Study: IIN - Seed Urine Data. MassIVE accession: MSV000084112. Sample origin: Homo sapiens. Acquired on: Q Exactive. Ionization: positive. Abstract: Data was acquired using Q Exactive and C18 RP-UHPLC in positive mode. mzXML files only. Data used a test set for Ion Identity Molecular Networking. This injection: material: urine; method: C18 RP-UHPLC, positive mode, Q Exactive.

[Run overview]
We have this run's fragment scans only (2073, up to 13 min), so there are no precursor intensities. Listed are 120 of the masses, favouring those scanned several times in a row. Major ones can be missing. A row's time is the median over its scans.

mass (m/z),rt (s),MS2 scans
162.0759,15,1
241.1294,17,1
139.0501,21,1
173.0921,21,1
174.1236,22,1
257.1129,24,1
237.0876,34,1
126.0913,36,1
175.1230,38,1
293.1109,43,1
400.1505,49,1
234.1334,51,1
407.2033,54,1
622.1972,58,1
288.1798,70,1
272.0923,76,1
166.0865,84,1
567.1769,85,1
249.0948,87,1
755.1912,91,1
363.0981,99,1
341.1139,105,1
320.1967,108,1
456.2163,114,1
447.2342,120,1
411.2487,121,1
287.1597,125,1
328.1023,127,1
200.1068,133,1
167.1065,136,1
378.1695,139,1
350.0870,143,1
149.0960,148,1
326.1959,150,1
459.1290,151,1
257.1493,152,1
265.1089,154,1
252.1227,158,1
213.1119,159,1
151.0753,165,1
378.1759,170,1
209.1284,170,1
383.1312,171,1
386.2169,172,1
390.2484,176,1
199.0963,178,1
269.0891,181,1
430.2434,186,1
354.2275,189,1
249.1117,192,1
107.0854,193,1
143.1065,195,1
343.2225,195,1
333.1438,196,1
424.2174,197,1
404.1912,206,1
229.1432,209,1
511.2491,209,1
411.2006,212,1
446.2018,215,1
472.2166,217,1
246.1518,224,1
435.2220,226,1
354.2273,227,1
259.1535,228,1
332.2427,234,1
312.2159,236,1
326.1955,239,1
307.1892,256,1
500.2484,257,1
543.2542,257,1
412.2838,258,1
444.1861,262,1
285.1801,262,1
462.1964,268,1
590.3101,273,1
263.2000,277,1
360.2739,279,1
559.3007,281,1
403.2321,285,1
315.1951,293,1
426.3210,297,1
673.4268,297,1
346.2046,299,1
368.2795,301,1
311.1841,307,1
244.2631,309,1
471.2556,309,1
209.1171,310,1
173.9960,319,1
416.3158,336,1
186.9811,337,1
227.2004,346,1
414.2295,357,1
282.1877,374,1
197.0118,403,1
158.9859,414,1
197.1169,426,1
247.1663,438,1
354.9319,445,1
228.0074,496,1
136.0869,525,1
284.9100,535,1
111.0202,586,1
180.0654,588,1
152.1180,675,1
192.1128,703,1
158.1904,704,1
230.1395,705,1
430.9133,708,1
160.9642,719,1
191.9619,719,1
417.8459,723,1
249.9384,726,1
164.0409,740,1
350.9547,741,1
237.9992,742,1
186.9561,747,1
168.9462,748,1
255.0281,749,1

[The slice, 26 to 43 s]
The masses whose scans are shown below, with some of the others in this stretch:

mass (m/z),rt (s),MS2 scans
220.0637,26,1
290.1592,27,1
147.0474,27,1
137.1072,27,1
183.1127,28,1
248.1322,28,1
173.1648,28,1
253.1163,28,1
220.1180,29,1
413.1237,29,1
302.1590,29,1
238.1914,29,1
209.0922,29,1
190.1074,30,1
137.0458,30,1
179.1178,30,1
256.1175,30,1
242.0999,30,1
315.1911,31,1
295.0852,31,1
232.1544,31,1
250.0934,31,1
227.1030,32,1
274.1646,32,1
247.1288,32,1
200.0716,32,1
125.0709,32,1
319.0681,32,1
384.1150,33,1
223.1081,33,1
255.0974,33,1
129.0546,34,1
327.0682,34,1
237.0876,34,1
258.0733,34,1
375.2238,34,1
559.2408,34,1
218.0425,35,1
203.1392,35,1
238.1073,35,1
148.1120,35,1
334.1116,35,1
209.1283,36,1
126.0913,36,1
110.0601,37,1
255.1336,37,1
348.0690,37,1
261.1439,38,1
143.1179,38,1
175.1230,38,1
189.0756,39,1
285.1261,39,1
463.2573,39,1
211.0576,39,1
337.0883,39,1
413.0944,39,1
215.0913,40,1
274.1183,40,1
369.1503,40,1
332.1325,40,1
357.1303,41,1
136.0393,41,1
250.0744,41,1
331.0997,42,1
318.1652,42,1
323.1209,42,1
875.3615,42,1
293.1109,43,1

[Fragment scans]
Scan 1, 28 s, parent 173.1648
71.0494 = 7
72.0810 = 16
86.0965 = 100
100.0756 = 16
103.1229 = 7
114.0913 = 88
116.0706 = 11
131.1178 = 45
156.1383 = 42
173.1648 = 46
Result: Ion C9H21N2O+, likely [M+H]+ of C9H20N2O; structure open. Likely class: Carboximidic acids and derivatives.
Peak assignments:
  m/z 71.0494 C4H7O+
  m/z 72.0810 C4H10N+
  m/z 86.0965 C5H12N+ (loss of C4H9NO)
  m/z 100.0756 C5H10NO+ (loss of C4H11N)
  m/z 103.1229 C5H15N2+ (loss of C4H6O)
  m/z 114.0913 C6H12NO+ (loss of C3H9N)
  m/z 131.1178 C6H15N2O+ (loss of C3H6)
  m/z 156.1383 C9H18NO+ (loss of NH3)
  m/z 173.1648 C9H21N2O+ (precursor)
Candidates for C9H20N2O [M+H]+, with the chance of each:
  0.10 N-(5-aminopentyl)butanamide, CCCC(=O)NCCCCCN (in silico)
  0.09 N-(5-aminopentyl)-2-methylpropanamide, CC(C)C(=O)NCCCCCN
  0.81 other

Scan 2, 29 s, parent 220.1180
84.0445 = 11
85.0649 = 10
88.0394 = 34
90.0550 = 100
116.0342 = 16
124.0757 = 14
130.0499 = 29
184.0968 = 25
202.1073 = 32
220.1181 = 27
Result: Tentative: pantothenic acid (C9H17NO5, [M+H]+), CC(C)(CO)C(O)C(=O)NCCC(=O)O, or a close isomer.
Peak assignments:
  m/z 85.0649 C5H9O+
  m/z 90.0550 C3H8NO2+
  m/z 116.0342 C4H6NO3+
  m/z 124.0757 C7H10NO+
  m/z 184.0968 C9H14NO3+ (loss of 2 H2O)
  m/z 202.1073 C9H16NO4+ (loss of H2O)
  m/z 220.1181 C9H18NO5+ (precursor)

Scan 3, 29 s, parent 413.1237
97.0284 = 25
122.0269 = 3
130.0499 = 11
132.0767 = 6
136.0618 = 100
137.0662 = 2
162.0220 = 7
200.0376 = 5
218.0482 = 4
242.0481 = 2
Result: Ion C15H21N6O6S+, likely [M+H]+ of C15H20N6O6S; structure open.
Peak assignments:
  m/z 97.0284 C5H5O2+
  m/z 130.0499 C5H8NO3+
  m/z 132.0767 C4H10N3O2+
  m/z 136.0618 C5H6N5+
  m/z 162.0220 C5H8NO3S+
  m/z 200.0376 C8H10NO3S+
  m/z 218.0482 C8H12NO4S+
Candidates for C15H20N6O6S [M+H]+, with the chance of each:
  0.22 CC(=O)NC(CSCC1OC(n2cnc3c(N)ncnc32)C(O)C1O)C(=O)O (in silico)
  0.78 other

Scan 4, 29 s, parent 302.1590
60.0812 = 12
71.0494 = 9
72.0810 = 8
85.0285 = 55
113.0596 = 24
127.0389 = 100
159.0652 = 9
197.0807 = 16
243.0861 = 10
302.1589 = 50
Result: Lipid: CAR 7:2;O2 (C14H23NO6, [M+H]+).
Peak assignments:
  m/z 60.0812 C3H10N+
  m/z 71.0494 C4H7O+
  m/z 72.0810 C4H10N+
  m/z 85.0285 C4H5O2+
  m/z 113.0596 C6H9O2+
  m/z 127.0389 C6H7O3+
  m/z 159.0652 C7H11O4+
  m/z 197.0807 C10H13O4+
  m/z 243.0861 C11H15O6+ (loss of C3H9N)
  m/z 302.1589 C14H24NO6+ (precursor)

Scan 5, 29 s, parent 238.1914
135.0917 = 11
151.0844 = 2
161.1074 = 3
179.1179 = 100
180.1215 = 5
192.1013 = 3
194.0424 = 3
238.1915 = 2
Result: Ion C13H24N3O+, likely [M+H]+ of C13H23N3O; structure open.
Peak assignments:
  m/z 135.0917 C8H11N2+
  m/z 179.1179 C10H15N2O+ (loss of C3H9N)
  m/z 238.1915 C13H24N3O+ (precursor)

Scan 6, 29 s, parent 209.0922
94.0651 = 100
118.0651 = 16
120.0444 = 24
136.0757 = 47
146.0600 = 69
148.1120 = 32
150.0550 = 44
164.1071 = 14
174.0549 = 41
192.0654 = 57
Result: Level 3: C10H12N2O3 | [M+H]+ | Kynurenine or isomer | c1ccc(C(=O)CC(N)C(=O)O)c(N)c1.
Peak assignments:
  m/z 94.0651 C6H8N+
  m/z 118.0651 C8H8N+ (loss of C2H5NO3)
  m/z 120.0444 C7H6NO+ (loss of C3H7NO2)
  m/z 136.0757 C8H10NO+ (loss of C2H3NO2)
  m/z 146.0600 C9H8NO+ (loss of CH5NO2)
  m/z 150.0550 C8H8NO2+ (loss of C2H5NO)
  m/z 174.0549 C10H8NO2+ (loss of H2O + NH3)
  m/z 192.0654 C10H10NO3+ (loss of NH3)

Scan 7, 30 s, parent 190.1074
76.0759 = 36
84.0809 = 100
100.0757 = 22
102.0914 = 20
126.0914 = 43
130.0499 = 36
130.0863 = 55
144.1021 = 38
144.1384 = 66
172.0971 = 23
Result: Composition C8H16NO4+; not identified further.
Peak assignments:
  m/z 76.0759 C3H10NO+
  m/z 84.0809 C5H10N+
  m/z 100.0757 C5H10NO+ (loss of C3H6O3)
  m/z 102.0914 C5H12NO+ (loss of C3H4O3)
  m/z 126.0914 C7H12NO+ (loss of CH2O2 + H2O)
  m/z 130.0499 C5H8NO3+ (loss of C3H8O)
  m/z 130.0863 C6H12NO2+ (loss of C2H4O2)
  m/z 144.1021 C7H14NO2+ (loss of CH2O2)
  m/z 172.0971 C8H14NO3+ (loss of H2O)

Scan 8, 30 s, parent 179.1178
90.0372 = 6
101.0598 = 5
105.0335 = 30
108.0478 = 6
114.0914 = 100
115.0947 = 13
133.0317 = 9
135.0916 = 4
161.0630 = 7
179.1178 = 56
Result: Composition C10H15N2O+; not identified further.
Peak assignments:
  m/z 105.0335 C7H5O+ (loss of C3H10N2)
  m/z 114.0914 C6H12NO+ (loss of C4H3N)
  m/z 135.0916 C8H11N2+ (loss of C2H4O)
  m/z 179.1178 C10H15N2O+ (precursor)

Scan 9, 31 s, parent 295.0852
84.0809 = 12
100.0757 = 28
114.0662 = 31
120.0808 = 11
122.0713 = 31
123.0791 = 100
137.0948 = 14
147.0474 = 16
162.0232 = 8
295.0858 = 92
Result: Best ion formula, uncertain: C12H15N4O3S+.
Peak assignments:
  m/z 84.0809 C5H10N+
  m/z 100.0757 C5H10NO+
  m/z 114.0662 C4H8N3O+
  m/z 120.0808 C8H10N+
  m/z 122.0713 C6H8N3+
  m/z 123.0791 C6H9N3+•
  m/z 137.0948 C7H11N3+•
  m/z 147.0474 C6H11O2S+
  m/z 295.0858 C12H15N4O3S+ (precursor)
Candidates for C12H14N4O3S [M+H]+, with the chance of each:
  0.13 Cc1ncc(Cn2c(C)c(CC(=O)O)sc2=O)c(N)n1 (in silico)
  0.87 other

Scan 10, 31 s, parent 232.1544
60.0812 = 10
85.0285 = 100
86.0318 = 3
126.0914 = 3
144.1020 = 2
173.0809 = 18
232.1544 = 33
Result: Level 3: CAR 4:0 | C11H21NO4 | [M+H]+. Branching and the place of the chain on the backbone are not determined.
Peak assignments:
  m/z 60.0812 C3H10N+
  m/z 85.0285 C4H5O2+
  m/z 173.0809 C8H13O4+ (loss of C3H9N)
  m/z 232.1544 C11H22NO4+ (precursor)

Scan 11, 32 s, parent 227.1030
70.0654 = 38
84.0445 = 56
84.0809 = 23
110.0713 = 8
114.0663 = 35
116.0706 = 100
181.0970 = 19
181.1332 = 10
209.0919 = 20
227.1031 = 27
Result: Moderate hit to PyroGlu-Pro, O=C1CCC(C(=O)N2CCCC2C(=O)O)N1; C10H14N2O4 as [M+H]+. The formula is firmer than the structure.
Peak assignments:
  m/z 70.0654 C4H8N+
  m/z 84.0445 C4H6NO+
  m/z 84.0809 C5H10N+
  m/z 116.0706 C5H10NO2+
  m/z 181.0970 C9H13N2O2+ (loss of CH2O2)
  m/z 209.0919 C10H13N2O3+ (loss of H2O)
  m/z 227.1031 C10H15N2O4+ (precursor)

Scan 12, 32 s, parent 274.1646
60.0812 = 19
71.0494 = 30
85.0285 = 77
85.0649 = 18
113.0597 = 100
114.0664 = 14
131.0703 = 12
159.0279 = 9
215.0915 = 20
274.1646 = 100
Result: acylcarnitine; CAR 6:1;O; C13H23NO5; [M+H]+.
Peak assignments:
  m/z 60.0812 C3H10N+
  m/z 71.0494 C4H7O+
  m/z 85.0285 C4H5O2+
  m/z 85.0649 C5H9O+
  m/z 113.0597 C6H9O2+
  m/z 131.0703 C6H11O3+
  m/z 159.0279 C6H7O5+
  m/z 215.0915 C10H15O5+ (loss of C3H9N)
  m/z 274.1646 C13H24NO5+ (precursor)

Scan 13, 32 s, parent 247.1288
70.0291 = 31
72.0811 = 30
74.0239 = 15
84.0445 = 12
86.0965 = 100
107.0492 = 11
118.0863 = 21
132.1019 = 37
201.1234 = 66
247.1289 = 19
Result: Ion C10H19N2O5+, likely [M+H]+ of C10H18N2O5; structure open.
Peak assignments:
  m/z 70.0291 C3H4NO+
  m/z 72.0811 C4H10N+
  m/z 74.0239 C2H4NO2+
  m/z 84.0445 C4H6NO+
  m/z 86.0965 C5H12N+
  m/z 107.0492 C7H7O+
  m/z 118.0863 C5H12NO2+
  m/z 132.1019 C6H14NO2+
  m/z 201.1234 C9H17N2O3+ (loss of CH2O2)
  m/z 247.1289 C10H19N2O5+ (precursor)
Candidates for C10H18N2O5 [M+H]+, with the chance of each:
  0.43 beta-Aspartylleucine, CC(C)CC(NC(=O)CC(N)C(=O)O)C(=O)O
  0.03 Asp-Ile, CCC(C)C(NC(=O)C(N)CC(=O)O)C(=O)O
  0.54 other

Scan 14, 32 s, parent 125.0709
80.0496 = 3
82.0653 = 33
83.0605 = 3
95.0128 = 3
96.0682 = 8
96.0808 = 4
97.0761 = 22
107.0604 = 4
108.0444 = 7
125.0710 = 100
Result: Composition C6H9N2O+; not identified further.
Peak assignments:
  m/z 80.0496 C5H6N+ (loss of CH3NO)
  m/z 82.0653 C5H8N+ (loss of HNCO)
  m/z 83.0605 C4H7N2+ (loss of C2H2O)
  m/z 97.0761 C5H9N2+ (loss of CO)
  m/z 107.0604 C6H7N2+ (loss of H2O)
  m/z 108.0444 C6H6NO+ (loss of NH3)
  m/z 125.0710 C6H9N2O+ (precursor)

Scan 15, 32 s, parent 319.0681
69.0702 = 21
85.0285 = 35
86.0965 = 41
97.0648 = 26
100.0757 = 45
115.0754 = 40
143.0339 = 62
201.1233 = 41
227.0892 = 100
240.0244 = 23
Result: Low-mass fragments fit 115.0754 C6H11O2+, 100.0757 C5H10NO+, 97.0648 C6H9O+, 86.0965 C5H12N+, 85.0285 C4H5O2+, 69.0702 C5H9+. Commonly read as 86.0965 (leucine or isoleucine immonium), though other structures fit.

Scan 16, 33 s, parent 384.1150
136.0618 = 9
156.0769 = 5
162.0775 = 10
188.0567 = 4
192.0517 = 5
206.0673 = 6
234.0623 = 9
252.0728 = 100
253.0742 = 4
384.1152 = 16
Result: [M+H]+, C14H17N5O8, c1nc(NC(CC(=O)O)C(=O)O)c2ncn(C3OC(CO)C(O)C3O)c2n1, S-N6-succinyladenosine [level 2].
Peak assignments:
  m/z 136.0618 C5H6N5+ protonated adenine
  m/z 162.0775 C7H8N5+
  m/z 188.0567 C8H6N5O+
  m/z 192.0517 C7H6N5O2+
  m/z 206.0673 C8H8N5O2+
  m/z 234.0623 C9H8N5O3+
  m/z 252.0728 C9H10N5O4+ from *n1cnc2c(NC(CC(=O)O)C(=O)O)ncnc21
  m/z 384.1152 C14H18N5O8+ (precursor)

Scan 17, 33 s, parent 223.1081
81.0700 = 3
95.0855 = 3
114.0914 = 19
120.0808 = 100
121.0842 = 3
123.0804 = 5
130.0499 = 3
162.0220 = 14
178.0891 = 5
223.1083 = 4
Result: Ion C11H15N2O3+, likely [M+H]+ of C11H14N2O3; structure open.
Peak assignments:
  m/z 114.0914 C6H12NO+
  m/z 120.0808 C8H10N+
  m/z 123.0804 C8H11O+
  m/z 223.1083 C11H15N2O3+ (precursor)

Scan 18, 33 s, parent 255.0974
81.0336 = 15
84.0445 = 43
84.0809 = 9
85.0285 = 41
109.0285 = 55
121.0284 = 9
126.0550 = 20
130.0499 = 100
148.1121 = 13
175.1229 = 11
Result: Composition C11H15N2O5+; not identified further.
Peak assignments:
  m/z 81.0336 C5H5O+
  m/z 84.0445 C4H6NO+
  m/z 84.0809 C5H10N+
  m/z 85.0285 C4H5O2+
  m/z 109.0285 C6H5O2+
  m/z 121.0284 C7H5O2+
  m/z 126.0550 C6H8NO2+
  m/z 130.0499 C5H8NO3+
  m/z 148.1121 C10H14N+

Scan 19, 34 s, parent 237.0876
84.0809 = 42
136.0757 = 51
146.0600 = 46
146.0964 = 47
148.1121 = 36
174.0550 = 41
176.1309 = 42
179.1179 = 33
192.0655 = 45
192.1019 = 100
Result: Best ion formula, uncertain: C11H13N2O4+.
Peak assignments:
  m/z 84.0809 C5H10N+
  m/z 136.0757 C8H10NO+
  m/z 146.0600 C9H8NO+ (loss of C2H5NO3)
  m/z 146.0964 C10H12N+ (loss of CHNO4)
  m/z 174.0550 C10H8NO2+ (loss of CH5NO2)
  m/z 192.0655 C10H10NO3+ (loss of CH3NO)

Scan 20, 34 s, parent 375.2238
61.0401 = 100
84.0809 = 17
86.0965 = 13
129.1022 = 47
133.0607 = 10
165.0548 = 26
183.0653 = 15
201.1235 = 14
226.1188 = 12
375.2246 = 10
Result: Ion C16H31N4O6+, likely [M+H]+ of C16H30N4O6; structure open.
Peak assignments:
  m/z 84.0809 C5H10N+
  m/z 86.0965 C5H12N+
  m/z 129.1022 C6H13N2O+
  m/z 133.0607 C4H9N2O3+
  m/z 165.0548 C9H9O3+
  m/z 183.0653 C9H11O4+
  m/z 201.1235 C9H17N2O3+
  m/z 226.1188 C10H16N3O3+
  m/z 375.2246 C16H31N4O6+ (precursor)

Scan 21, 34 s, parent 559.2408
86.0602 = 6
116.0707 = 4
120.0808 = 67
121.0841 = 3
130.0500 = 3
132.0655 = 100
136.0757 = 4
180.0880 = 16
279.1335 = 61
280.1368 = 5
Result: Low-mass fragments fit 132.0655 C5H10NO3+, 120.0808 C8H10N+, 86.0602 C4H8NO+. Commonly read as 120.0808 (phenylalanine immonium), though other structures fit.

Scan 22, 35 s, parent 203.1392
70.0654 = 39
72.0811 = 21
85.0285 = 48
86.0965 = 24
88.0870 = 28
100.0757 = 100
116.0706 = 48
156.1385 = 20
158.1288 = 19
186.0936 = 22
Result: Composition C9H19N2O3+; not identified further.
Peak assignments:
  m/z 70.0654 C4H8N+
  m/z 72.0811 C4H10N+
  m/z 85.0285 C4H5O2+
  m/z 86.0965 C5H12N+
  m/z 100.0757 C5H10NO+
  m/z 116.0706 C5H10NO2+ (loss of C4H9NO)

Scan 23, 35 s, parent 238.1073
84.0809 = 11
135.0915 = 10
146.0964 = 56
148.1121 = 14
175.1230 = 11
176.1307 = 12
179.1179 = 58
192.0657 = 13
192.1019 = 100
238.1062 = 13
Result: Ion C12H16NO4+, likely [M+H]+ of C12H15NO4; structure open. Likely class: Carboxylic acids and derivatives.
Peak assignments:
  m/z 84.0809 C5H10N+
  m/z 146.0964 C10H12N+ (loss of C2H4O4)
  m/z 148.1121 C10H14N+ (loss of C2H2O4)
  m/z 192.0657 C10H10NO3+ (loss of C2H6O)
  m/z 192.1019 C11H14NO2+ (loss of CH2O2)
  m/z 238.1062 C12H16NO4+ (precursor)

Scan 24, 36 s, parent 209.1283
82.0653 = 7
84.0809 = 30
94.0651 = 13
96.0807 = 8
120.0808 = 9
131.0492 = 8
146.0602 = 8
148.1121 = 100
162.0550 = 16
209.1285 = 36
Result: Composition C11H17N2O2+; not identified further.
Peak assignments:
  m/z 82.0653 C5H8N+
  m/z 84.0809 C5H10N+
  m/z 94.0651 C6H8N+
  m/z 96.0807 C6H10N+
  m/z 120.0808 C8H10N+ (loss of C3H7NO2)
  m/z 131.0492 C9H7O+
  m/z 146.0602 C9H8NO+
  m/z 148.1121 C10H14N+ (loss of CH3NO2)
  m/z 209.1285 C11H17N2O2+ (precursor)

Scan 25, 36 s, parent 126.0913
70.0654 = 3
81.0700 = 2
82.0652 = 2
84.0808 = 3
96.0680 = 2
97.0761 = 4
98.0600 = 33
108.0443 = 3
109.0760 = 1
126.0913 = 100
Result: Composition C7H12NO+; not identified further. Possibly formed in the source.
Peak assignments:
  m/z 70.0654 C4H8N+ (loss of C3H4O)
  m/z 81.0700 C6H9+ (loss of CH3NO)
  m/z 82.0652 C5H8N+ (loss of C2H4O)
  m/z 84.0808 C5H10N+ (loss of C2H2O)
  m/z 98.0600 C5H8NO+ (loss of C2H4)
  m/z 126.0913 C7H12NO+ (precursor)

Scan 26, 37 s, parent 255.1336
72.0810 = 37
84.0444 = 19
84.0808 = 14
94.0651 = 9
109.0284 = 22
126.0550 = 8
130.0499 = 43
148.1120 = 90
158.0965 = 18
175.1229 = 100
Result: Ion C12H19N2O4+, likely [M+H]+ of C12H18N2O4; structure open.
Peak assignments:
  m/z 72.0810 C4H10N+
  m/z 84.0444 C4H6NO+
  m/z 84.0808 C5H10N+
  m/z 94.0651 C6H8N+
  m/z 109.0284 C6H5O2+
  m/z 126.0550 C6H8NO2+
  m/z 130.0499 C5H8NO3+
  m/z 148.1120 C10H14N+
  m/z 158.0965 C11H12N+
  m/z 175.1229 C11H15N2+ (loss of CH4O4)
Candidates for C12H18N2O4 [M+H]+, with the chance of each:
  0.21 pyrraline, NC(CCCCn1c(C=O)ccc1CO)C(=O)O
  0.03 CCC=CC=CC(=O)NC(CCC(N)=O)C(=O)O (in silico)
  0.76 other

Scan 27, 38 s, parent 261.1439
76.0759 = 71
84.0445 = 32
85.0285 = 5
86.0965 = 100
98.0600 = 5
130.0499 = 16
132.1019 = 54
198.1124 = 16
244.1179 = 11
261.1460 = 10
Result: Formula C11H20N2O5, ion [M+H]+. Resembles gamma-Glutamylleucine (CC(C)CC(NC(=O)CCC(N)C(=O)O)C(=O)O) but not peak for peak; possibly an isomer.
Peak assignments:
  m/z 84.0445 C4H6NO+
  m/z 86.0965 C5H12N+
  m/z 130.0499 C5H8NO3+
  m/z 132.1019 C6H14NO2+
  m/z 198.1124 C10H16NO3+ (loss of CH5NO2)
  m/z 244.1179 C11H18NO5+ (loss of NH3)
  m/z 261.1460 C11H21N2O5+ (precursor)

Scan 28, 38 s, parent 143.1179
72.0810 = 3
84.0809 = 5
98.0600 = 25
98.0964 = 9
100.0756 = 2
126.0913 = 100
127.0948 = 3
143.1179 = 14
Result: Composition C7H15N2O+; not identified further.
Peak assignments:
  m/z 84.0809 C5H10N+ (loss of C2H5NO)
  m/z 98.0600 C5H8NO+ (loss of C2H7N)
  m/z 98.0964 C6H12N+ (loss of CH3NO)
  m/z 126.0913 C7H12NO+ (loss of NH3)
  m/z 143.1179 C7H15N2O+ (precursor)

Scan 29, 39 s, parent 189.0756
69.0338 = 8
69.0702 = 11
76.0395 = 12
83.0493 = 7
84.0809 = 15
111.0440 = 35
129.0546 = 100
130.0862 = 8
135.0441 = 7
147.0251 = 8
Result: Precursor loses C2H4O2 to 129.0546. Low-mass fragments fit 129.0546 C6H9O3+, 111.0440 C6H7O2+, 84.0809 C5H10N+, 83.0493 C5H7O+, 69.0702 C5H9+, 69.0338 C4H5O+.

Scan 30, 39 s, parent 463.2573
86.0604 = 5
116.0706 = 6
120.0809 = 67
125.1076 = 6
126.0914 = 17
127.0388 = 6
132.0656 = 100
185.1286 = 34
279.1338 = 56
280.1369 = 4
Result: Low-mass fragments fit 132.0656 C5H10NO3+, 127.0388 C6H7O3+, 126.0914 C7H12NO+, 125.1076 C7H13N2+, 120.0809 C8H10N+, 116.0706 C5H10NO2+, 86.0604 C4H8NO+. Commonly read as 120.0809 (phenylalanine immonium), though other structures fit.

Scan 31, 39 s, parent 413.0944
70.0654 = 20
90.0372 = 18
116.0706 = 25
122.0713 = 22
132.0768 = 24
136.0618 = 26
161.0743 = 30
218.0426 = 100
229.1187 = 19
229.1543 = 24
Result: Candidate ion formulas, none certain: C16H21N4O5S2+ 0.38. Low-mass fragments fit 136.0618 C5H6N5+, 122.0713 C6H8N3+, 116.0706 C5H10NO2+, 70.0654 C4H8N+. Commonly read as 136.0618 (protonated adenine), 70.0654 (proline immonium), though other structures fit.

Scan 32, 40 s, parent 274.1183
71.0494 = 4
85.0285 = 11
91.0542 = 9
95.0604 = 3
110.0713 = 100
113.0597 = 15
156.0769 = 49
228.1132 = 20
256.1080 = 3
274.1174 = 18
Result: [M+H]+ of C14H15N3O3; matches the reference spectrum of O=C(Cc1ccccc1)NC(Cc1cnc[nH]1)C(=O)O.
Peak assignments:
  m/z 91.0542 C7H7+ benzyl/tropylium
  m/z 95.0604 C5H7N2+
  m/z 110.0713 C5H8N3+ histidine immonium
  m/z 156.0769 C6H10N3O2+ from *NC(Cc1cnc[nH]1)C(=O)O
  m/z 228.1132 C13H14N3O+ (loss of CH2O2)
  m/z 256.1080 C14H14N3O2+ (loss of H2O)
  m/z 274.1174 C14H16N3O3+ (precursor)

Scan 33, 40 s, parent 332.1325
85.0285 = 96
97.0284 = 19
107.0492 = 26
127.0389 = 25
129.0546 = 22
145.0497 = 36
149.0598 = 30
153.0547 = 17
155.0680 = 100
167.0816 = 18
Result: Composition C14H22NO8+; not identified further.
Peak assignments:
  m/z 85.0285 C4H5O2+
  m/z 97.0284 C5H5O2+
  m/z 107.0492 C7H7O+
  m/z 127.0389 C6H7O3+
  m/z 129.0546 C6H9O3+
  m/z 145.0497 C6H9O4+
  m/z 149.0598 C9H9O2+
  m/z 153.0547 C8H9O3+

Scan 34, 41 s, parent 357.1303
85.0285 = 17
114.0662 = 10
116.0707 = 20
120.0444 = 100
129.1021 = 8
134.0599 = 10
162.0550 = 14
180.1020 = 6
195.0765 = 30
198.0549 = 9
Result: Ion C15H21N2O8+, likely [M+H]+ of C15H20N2O8; structure open.
Peak assignments:
  m/z 85.0285 C4H5O2+
  m/z 116.0707 C5H10NO2+
  m/z 120.0444 C7H6NO+
  m/z 129.1021 C6H13N2O+
  m/z 134.0599 C8H8NO+
  m/z 162.0550 C9H8NO2+
  m/z 180.1020 C10H14NO2+
  m/z 195.0765 C9H11N2O3+
  m/z 198.0549 C12H8NO2+
Candidates for C15H20N2O8 [M+H]+, with the chance of each:
  0.13 O=C(O)CNC(=O)c1ccccc1NC1OC(CO)C(O)C(O)C1O (in silico)
  0.03 O=C(O)CNC(=O)c1ccc(NC2OC(CO)C(O)C(O)C2O)cc1 (in silico)
  0.84 other

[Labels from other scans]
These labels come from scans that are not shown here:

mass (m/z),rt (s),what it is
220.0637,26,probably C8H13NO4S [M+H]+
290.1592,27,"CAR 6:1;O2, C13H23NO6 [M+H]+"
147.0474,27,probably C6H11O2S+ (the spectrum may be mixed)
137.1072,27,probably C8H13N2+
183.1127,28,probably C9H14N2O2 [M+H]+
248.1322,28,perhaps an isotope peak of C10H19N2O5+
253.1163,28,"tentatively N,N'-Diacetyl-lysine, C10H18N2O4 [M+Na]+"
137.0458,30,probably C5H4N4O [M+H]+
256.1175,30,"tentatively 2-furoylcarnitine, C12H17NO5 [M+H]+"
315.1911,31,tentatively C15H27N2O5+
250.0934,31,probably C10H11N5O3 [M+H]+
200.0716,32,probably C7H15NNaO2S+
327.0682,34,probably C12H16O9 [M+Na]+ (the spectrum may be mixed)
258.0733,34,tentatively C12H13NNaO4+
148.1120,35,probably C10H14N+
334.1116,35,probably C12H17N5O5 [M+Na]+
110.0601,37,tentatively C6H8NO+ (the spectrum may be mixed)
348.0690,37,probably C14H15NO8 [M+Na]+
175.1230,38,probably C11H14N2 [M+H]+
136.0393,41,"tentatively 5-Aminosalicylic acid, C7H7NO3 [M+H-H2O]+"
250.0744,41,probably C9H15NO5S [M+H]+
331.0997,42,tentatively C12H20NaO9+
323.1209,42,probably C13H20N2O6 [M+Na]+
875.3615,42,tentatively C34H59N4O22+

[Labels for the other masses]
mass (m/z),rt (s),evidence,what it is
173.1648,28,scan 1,probably C9H20N2O [M+H]+
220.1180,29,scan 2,"tentatively pantothenic acid or an isomer, C9H17NO5 [M+H]+"
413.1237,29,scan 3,probably C15H20N6O6S [M+H]+
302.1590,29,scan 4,"CAR 7:2;O2, C14H23NO6 [M+H]+"
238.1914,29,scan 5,probably C13H23N3O [M+H]+
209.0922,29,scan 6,"tentatively Kynurenine or an isomer, C10H12N2O3 [M+H]+"
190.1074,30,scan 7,C8H16NO4+
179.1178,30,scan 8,C10H15N2O+
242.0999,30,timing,probably [M+Na]+ of the molecule that gives 220.1180 (tentatively pantothenic acid or an isomer)
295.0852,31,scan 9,tentatively C12H15N4O3S+
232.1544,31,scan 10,"CAR 4:0, C11H21NO4 [M+H]+"
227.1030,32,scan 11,"tentatively PyroGlu-Pro or an isomer, C10H14N2O4 [M+H]+"
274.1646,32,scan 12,"CAR 6:1;O, C13H23NO5 [M+H]+"
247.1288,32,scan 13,probably C10H18N2O5 [M+H]+
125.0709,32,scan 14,C6H9N2O+
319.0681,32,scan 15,not assigned
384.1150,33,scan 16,"putatively S-N6-succinyladenosine, C14H17N5O8 [M+H]+"
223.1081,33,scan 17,probably C11H14N2O3 [M+H]+
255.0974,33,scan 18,C11H15N2O5+
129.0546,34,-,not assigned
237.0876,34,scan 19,tentatively C11H13N2O4+
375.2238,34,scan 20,probably C16H30N4O6 [M+H]+
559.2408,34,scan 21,not assigned
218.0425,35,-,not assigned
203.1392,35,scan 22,C9H19N2O3+
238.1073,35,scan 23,probably C12H15NO4 [M+H]+
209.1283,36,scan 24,C11H17N2O2+
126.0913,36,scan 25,C7H12NO+
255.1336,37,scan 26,probably C12H18N2O4 [M+H]+
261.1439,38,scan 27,"tentatively gamma-Glutamylleucine or an isomer, C11H20N2O5 [M+H]+"
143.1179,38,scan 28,C7H15N2O+
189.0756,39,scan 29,not assigned
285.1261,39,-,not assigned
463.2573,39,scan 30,not assigned
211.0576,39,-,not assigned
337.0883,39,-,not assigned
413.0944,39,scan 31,not assigned
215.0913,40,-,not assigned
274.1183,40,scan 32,"putatively O=C(Cc1ccccc1)NC(Cc1cnc[nH]1)C(=O)O, C14H15N3O3 [M+H]+"
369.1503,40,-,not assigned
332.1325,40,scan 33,C14H22NO8+
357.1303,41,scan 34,probably C15H20N2O8 [M+H]+
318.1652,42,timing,probably [M+NH4]+ of the molecule that gives 323.1209 (C13H20N2O6)
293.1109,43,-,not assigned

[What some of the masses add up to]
- At 29 s, 2 masses probably come from one molecule, tentatively pantothenic acid or an isomer (C9H17NO5): 220.1180 [M+H]+ and 242.0999 [M+Na]+.
- At 42 s, 2 masses probably come from one molecule, C13H20N2O6: 323.1209 [M+Na]+ and 318.1652 [M+NH4]+.